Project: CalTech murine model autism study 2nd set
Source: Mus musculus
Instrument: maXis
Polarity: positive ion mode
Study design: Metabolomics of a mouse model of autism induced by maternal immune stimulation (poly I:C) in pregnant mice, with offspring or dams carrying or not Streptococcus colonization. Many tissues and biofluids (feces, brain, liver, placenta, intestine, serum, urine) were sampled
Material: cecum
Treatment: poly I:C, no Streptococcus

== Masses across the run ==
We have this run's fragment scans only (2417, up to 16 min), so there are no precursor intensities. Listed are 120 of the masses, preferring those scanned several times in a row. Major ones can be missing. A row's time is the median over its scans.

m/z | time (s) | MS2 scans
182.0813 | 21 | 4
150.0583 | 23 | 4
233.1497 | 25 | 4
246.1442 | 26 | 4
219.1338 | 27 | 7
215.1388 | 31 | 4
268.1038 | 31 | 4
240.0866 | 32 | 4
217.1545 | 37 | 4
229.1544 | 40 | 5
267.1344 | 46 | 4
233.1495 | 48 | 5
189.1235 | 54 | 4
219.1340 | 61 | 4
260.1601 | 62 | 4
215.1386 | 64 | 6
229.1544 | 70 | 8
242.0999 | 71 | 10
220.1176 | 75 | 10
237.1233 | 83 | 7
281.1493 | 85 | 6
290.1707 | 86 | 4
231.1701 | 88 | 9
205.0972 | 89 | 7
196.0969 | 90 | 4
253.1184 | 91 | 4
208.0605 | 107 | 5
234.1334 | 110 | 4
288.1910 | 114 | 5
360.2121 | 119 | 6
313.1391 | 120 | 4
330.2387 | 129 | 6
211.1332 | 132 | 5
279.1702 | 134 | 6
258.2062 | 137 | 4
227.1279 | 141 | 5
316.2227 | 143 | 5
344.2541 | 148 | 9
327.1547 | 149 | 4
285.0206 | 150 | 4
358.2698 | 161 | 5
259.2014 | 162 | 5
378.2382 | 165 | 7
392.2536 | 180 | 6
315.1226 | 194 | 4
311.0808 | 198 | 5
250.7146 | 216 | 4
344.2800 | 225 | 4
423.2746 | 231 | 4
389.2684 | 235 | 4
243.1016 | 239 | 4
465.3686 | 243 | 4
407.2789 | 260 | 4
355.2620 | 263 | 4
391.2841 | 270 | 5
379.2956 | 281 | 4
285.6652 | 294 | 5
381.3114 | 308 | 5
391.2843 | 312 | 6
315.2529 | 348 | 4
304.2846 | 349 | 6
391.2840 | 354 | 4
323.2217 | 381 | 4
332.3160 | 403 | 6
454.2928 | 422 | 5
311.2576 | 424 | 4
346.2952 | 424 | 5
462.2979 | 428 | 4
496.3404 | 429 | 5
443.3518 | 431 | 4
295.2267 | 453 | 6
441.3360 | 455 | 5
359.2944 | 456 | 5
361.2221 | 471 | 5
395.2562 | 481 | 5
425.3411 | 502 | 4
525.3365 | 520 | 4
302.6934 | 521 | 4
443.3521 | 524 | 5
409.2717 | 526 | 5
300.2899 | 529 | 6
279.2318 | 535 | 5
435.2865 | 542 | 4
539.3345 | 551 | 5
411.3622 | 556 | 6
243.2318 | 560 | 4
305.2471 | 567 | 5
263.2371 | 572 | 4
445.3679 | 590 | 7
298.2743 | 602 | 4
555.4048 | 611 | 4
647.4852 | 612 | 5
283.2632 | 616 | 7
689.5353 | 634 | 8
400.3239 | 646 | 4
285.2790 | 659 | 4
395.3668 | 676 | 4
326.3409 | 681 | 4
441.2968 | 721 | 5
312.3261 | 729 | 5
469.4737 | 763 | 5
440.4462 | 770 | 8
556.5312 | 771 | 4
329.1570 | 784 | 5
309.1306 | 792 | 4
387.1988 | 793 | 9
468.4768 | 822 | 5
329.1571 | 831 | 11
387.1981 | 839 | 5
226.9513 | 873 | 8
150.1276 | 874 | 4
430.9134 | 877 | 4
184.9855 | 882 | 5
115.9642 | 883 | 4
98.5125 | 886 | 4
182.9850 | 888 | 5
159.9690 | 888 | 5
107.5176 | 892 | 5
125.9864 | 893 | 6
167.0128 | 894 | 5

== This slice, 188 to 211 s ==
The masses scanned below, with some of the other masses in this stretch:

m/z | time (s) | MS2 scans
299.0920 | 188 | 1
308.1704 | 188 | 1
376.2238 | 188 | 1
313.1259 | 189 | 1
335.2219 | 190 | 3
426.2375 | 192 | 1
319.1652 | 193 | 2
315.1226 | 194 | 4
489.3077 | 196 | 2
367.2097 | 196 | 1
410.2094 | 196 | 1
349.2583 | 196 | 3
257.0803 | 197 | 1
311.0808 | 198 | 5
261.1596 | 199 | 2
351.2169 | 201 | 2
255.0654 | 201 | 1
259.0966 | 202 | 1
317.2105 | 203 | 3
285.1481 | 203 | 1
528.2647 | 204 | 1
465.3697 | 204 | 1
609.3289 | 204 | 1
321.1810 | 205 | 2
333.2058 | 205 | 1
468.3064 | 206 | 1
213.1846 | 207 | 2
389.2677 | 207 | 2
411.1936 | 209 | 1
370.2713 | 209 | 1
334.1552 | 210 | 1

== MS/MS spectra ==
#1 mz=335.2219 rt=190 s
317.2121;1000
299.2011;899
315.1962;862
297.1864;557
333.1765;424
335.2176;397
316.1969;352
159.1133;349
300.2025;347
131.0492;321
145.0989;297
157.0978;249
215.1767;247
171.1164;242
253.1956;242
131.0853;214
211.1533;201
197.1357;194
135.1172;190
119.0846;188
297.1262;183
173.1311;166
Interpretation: Composition C20H31O4+; not identified further.

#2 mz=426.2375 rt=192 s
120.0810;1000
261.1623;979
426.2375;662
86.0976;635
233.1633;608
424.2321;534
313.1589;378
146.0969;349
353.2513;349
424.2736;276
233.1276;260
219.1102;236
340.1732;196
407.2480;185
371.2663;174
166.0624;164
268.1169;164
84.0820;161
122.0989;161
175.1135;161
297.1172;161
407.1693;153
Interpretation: Small ions: 146.0969 C10H12N+, 120.0810 C8H10N+. Commonly read as 120.0810 (phenylalanine immonium), though other structures fit. No confident formula. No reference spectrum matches.

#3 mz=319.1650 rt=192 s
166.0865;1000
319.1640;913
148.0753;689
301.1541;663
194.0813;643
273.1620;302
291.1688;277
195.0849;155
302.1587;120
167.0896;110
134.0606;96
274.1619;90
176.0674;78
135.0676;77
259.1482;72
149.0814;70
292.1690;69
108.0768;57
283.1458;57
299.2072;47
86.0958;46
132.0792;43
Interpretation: Ion C17H23N2O4+, likely [M+H]+ of C17H22N2O4; structure open.
Assigned peaks: 86.0958 = C5H12N+; 134.0606 = C8H8NO+; 148.0753 = C9H10NO+; 166.0865 = C9H12NO2+; 194.0813 = C10H12NO3+; 301.1541 = C17H21N2O3+; 319.1640 = precursor

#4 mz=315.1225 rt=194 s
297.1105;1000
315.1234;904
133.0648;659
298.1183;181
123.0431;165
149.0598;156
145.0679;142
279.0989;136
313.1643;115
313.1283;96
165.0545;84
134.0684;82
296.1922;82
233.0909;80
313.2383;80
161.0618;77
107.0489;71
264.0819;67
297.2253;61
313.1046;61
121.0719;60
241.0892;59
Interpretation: Ion C18H19O5+, likely [M+H]+ of C18H18O5; structure open.

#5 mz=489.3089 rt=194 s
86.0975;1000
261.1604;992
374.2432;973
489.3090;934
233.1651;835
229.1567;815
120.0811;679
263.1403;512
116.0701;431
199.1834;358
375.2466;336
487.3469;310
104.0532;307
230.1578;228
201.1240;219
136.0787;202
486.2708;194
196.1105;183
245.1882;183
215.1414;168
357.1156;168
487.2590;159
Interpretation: Best ion formula, uncertain: C26H41N4O5+. This scan alone may not settle the call.
Assigned peaks: 116.0701 = C5H10NO2+; 120.0811 = C8H10N+; 201.1240 = C9H17N2O3+; 215.1414 = C13H17N3+•; 229.1567 = C14H19N3+•; 233.1651 = C14H21N2O+; 245.1882 = C15H23N3+•; 261.1604 = C15H21N2O2+; 374.2432 = C21H32N3O3+; 489.3090 = precursor

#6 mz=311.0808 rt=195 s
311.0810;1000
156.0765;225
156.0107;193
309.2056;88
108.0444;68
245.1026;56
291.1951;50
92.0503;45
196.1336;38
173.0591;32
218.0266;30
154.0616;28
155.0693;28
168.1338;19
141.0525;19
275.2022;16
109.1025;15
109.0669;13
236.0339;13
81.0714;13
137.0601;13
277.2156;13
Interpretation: [M+H]+ of C12H14N4O4S: Sulfadimethoxine, COc1cc(NS(=O)(=O)c2ccc(N)cc2)nc(OC)n1, or an isomer much like it. Class: Benzene and substituted derivatives.
Chance of each structure for C12H14N4O4S [M+H]+: Sulfadimethoxine, COc1cc(NS(=O)(=O)c2ccc(N)cc2)nc(OC)n1 (37%); sulphamoprine, COc1cc(OC)nc(NS(=O)(=O)c2ccc(N)cc2)n1 (9%); Sulfadoxine, COc1ncnc(NS(=O)(=O)c2ccc(N)cc2)c1OC (5%); none of these (49%)
Assigned peaks: 92.0503 = C6H6N+; 108.0444 = C6H6NO+; 137.0601 = C8H9O2+; 154.0616 = C6H8N3O2+; 156.0107 = C6H6NO2S+; 156.0765 = C6H10N3O2+; 218.0266 = C11H8NO2S+; 245.1026 = C12H13N4O2+; 311.0810 = precursor

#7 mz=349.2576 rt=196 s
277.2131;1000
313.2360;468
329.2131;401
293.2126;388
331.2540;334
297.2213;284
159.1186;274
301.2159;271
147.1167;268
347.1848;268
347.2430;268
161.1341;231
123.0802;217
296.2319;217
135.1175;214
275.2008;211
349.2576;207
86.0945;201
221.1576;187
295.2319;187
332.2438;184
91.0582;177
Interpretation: Neutral losses: 2 H2O to 313.2360. Small ions: 147.1167 C11H15+, 123.0802 C8H11O+. No confident formula. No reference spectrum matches.

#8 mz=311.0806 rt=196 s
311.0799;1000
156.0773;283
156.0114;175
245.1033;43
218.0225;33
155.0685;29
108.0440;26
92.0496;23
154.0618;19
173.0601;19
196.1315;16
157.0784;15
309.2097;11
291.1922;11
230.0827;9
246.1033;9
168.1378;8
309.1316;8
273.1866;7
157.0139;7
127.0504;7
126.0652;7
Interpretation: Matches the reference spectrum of Sulfadimethoxine. Formula C12H14N4O4S, ion [M+H]+, structure COc1cc(NS(=O)(=O)c2ccc(N)cc2)nc(OC)n1. The isomer Sulfadoxine (COc1ncnc(NS(=O)(=O)c2ccc(N)cc2)c1OC) fits about as well.
Assigned peaks: 92.0496 = C6H6N+; 108.0440 = C6H6NO+; 127.0504 = C5H7N2O2+; 154.0618 = C6H8N3O2+; 155.0685 = C6H9N3O2+•; 156.0114 = C6H6NO2S+; 156.0773 = C6H10N3O2+; 218.0225 = C6H8N3O4S+; 245.1033 = C12H13N4O2+; 311.0799 = precursor

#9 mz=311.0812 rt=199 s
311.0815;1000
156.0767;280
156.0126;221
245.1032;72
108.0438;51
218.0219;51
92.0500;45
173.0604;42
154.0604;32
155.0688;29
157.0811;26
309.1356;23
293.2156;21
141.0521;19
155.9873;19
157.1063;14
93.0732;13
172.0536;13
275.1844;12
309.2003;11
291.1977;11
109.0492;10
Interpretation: [M+H]+ of C12H14N4O4S: Sulfadimethoxine, COc1cc(NS(=O)(=O)c2ccc(N)cc2)nc(OC)n1, or an isomer much like it.
Chance of each structure for C12H14N4O4S [M+H]+: Sulfadimethoxine, COc1cc(NS(=O)(=O)c2ccc(N)cc2)nc(OC)n1 (38%); sulphamoprine, COc1cc(OC)nc(NS(=O)(=O)c2ccc(N)cc2)n1 (9%); Sulfadoxine, COc1ncnc(NS(=O)(=O)c2ccc(N)cc2)c1OC (5%); none of these (48%)
Assigned peaks: 92.0500 = C6H6N+; 108.0438 = C6H6NO+; 154.0604 = C6H8N3O2+; 155.0688 = C6H9N3O2+•; 156.0767 = C6H10N3O2+; 172.0536 = C6H10N3OS+; 245.1032 = C12H13N4O2+; 311.0815 = precursor

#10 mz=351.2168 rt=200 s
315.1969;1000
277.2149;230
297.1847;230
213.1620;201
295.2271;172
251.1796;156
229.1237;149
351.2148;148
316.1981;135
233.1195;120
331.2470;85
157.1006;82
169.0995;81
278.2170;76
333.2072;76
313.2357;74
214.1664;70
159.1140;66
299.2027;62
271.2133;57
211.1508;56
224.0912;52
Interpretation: Composition C20H31O5+; not identified further. This scan alone may not settle the call.

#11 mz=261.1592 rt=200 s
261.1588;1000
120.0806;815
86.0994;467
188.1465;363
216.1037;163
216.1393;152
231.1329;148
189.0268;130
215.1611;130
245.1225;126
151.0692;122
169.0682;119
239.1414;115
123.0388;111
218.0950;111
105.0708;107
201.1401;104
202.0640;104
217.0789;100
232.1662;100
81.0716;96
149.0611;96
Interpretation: Best ion formula, uncertain: C15H21N2O2+.

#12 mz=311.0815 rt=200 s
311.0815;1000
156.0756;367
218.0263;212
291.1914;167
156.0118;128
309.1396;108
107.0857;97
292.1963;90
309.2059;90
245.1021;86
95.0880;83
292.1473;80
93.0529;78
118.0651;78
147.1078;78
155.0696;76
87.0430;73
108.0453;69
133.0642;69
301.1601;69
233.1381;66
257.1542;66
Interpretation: Best ion formula, uncertain: C12H15N4O4S+.

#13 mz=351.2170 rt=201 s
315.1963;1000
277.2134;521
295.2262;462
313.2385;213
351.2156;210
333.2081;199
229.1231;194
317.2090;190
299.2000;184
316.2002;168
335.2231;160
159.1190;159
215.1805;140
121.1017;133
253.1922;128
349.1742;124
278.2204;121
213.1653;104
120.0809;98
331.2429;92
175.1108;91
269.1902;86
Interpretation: Composition C20H31O5+; not identified further. This scan alone may not settle the call.

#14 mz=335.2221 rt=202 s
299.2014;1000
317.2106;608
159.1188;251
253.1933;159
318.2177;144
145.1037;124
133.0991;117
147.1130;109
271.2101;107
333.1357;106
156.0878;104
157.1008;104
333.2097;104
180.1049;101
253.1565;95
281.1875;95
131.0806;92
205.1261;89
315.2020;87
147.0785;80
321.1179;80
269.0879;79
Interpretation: Composition C20H31O4+; not identified further.
Assigned peaks: 157.1008 = C12H13+; 299.2014 = C20H27O2+; 317.2106 = C20H29O3+

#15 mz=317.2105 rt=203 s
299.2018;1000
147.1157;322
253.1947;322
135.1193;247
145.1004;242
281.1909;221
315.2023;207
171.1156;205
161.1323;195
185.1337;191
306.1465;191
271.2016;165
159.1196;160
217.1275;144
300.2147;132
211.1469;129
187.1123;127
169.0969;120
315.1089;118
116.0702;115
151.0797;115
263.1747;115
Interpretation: Composition C20H29O3+; not identified further.

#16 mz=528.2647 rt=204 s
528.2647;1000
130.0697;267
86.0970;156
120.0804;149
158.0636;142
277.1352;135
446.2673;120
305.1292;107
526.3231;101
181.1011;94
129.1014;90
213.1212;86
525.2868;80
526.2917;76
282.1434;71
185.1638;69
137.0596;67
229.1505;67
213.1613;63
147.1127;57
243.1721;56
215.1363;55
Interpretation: Small ions: 147.1127 C6H15N2O2+, 120.0804 C8H10N+, 86.0970 C5H12N+. Commonly read as 120.0804 (phenylalanine immonium), 86.0970 (leucine or isoleucine immonium), though other structures fit. No confident formula. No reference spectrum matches.

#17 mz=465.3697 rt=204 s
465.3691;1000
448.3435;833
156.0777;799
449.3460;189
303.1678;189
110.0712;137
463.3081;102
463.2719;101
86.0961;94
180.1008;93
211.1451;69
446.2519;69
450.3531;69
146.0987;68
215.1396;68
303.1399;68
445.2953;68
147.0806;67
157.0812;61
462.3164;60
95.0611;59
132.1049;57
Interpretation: Best ion formula, uncertain: C27H49N2O4+. Class: Steroids and steroid derivatives. This scan alone may not settle the call.
Chance of each structure for C27H48N2O4 [M+H]+: CC(CCC(=O)NCCCN)C1CCC2C3C(O)C(O)C4CC(O)CCC4(C)C3CCC12C (in silico) (11%); CC(CCC(=O)NCCCN)C1C(O)CC2C3C(O)CC4CC(O)CCC4(C)C3CCC21C (in silico) (3%); none of these (86%)
Assigned peaks: 86.0961 = C5H12N+; 95.0611 = C5H7N2+; 147.0806 = C10H11O+; 215.1396 = C10H19N2O3+; 448.3435 = C27H46NO4+; 465.3691 = precursor

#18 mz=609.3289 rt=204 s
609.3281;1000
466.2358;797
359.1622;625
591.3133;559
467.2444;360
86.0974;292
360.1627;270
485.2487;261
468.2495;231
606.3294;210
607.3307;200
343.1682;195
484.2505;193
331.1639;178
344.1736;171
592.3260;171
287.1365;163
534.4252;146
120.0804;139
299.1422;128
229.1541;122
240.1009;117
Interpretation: Ion C33H45N4O7+, likely [M+H]+ of C33H44N4O7; structure open. Class: Tetrapyrroles and derivatives. This scan alone may not settle the call.
Assigned peaks: 86.0974 = C5H12N+; 120.0804 = C8H10N+; 229.1541 = C11H21N2O3+; 287.1365 = C13H21NO6+•; 299.1422 = C22H19O+; 344.1736 = C19H24N2O4+•; 359.1622 = C22H21N3O2+•; 466.2358 = C28H34O6+•; 467.2444 = C28H35O6+; 468.2495 = C26H34N3O5+; 592.3260 = C33H44N4O6+•; 609.3281 = precursor

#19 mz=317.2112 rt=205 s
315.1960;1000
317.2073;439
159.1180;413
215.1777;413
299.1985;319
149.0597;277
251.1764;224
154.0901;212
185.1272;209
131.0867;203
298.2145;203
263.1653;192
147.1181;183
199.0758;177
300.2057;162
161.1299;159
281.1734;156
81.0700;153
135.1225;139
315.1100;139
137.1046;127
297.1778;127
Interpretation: Ion C20H29O3+, likely [M+H]+ of C20H28O3; structure open.

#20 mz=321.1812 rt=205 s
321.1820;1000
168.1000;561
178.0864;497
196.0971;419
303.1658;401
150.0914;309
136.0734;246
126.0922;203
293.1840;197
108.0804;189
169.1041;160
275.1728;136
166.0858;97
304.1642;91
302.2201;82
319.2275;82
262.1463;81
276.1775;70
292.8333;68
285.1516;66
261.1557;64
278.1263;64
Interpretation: Best ion formula, uncertain: C17H25N2O4+. This scan alone may not settle the call.

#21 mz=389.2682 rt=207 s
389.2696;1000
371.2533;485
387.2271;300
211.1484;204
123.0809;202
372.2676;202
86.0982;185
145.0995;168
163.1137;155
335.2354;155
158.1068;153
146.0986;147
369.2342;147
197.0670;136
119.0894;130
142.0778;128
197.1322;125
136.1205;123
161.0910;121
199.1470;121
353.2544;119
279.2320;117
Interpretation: Small ions: 123.0809 C8H11O+. No confident formula. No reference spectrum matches.

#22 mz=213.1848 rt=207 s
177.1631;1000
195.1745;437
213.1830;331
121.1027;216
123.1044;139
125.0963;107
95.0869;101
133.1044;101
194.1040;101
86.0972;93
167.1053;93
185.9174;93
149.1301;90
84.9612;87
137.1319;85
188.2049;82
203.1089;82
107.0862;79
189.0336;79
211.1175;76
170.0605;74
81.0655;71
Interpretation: Ion C13H25O2+, likely [M+H]+ of C13H24O2; structure open. Class: Lactones.
Assigned peaks: 107.0862 = C8H11+; 125.0963 = C8H13O+; 137.1319 = C10H17+; 177.1631 = C13H21+; 195.1745 = C13H23O+; 213.1830 = precursor

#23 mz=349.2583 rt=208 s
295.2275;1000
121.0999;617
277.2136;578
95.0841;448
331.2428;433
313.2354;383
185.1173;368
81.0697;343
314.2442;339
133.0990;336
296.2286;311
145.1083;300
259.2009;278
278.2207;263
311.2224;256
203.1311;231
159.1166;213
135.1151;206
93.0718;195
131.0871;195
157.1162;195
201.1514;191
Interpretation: Composition C18H37O6+; not identified further.

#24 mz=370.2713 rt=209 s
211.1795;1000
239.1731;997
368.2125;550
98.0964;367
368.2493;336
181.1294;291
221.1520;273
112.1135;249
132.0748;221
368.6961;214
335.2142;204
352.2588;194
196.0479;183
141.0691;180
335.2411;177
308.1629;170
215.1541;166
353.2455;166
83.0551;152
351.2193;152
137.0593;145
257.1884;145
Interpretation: Neutral losses: NH3 to 353.2455. Small ions: 98.0964 C6H12N+. No confident formula. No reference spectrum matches.

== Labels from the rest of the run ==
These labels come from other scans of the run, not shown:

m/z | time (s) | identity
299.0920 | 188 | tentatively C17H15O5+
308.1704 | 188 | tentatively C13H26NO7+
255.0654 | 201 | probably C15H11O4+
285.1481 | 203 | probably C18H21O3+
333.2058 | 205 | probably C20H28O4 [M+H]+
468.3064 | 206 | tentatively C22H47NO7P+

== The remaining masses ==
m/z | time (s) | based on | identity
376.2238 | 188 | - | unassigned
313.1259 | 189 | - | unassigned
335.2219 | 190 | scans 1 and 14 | probably C20H31O4+
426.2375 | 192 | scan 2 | unassigned
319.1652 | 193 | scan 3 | probably C17H22N2O4 [M+H]+
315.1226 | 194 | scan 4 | probably C18H18O5 [M+H]+
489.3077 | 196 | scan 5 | tentatively C26H41N4O5+
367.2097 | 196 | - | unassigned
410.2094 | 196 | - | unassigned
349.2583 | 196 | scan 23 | probably C18H37O6+
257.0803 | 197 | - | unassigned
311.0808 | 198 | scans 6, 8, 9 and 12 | Sulfadimethoxine or an isomer, C12H14N4O4S [M+H]+, often an added standard
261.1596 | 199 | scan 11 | tentatively C15H21N2O2+
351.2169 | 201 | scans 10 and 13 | probably C20H31O5+
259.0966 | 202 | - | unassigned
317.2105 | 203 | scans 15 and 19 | probably C20H28O3 [M+H]+
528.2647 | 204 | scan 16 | unassigned
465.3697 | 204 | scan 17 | tentatively C27H49N2O4+
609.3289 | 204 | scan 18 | probably C33H44N4O7 [M+H]+
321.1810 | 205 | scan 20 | tentatively C17H25N2O4+
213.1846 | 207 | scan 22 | probably C13H24O2 [M+H]+
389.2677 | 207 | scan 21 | unassigned
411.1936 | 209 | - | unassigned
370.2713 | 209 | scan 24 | unassigned
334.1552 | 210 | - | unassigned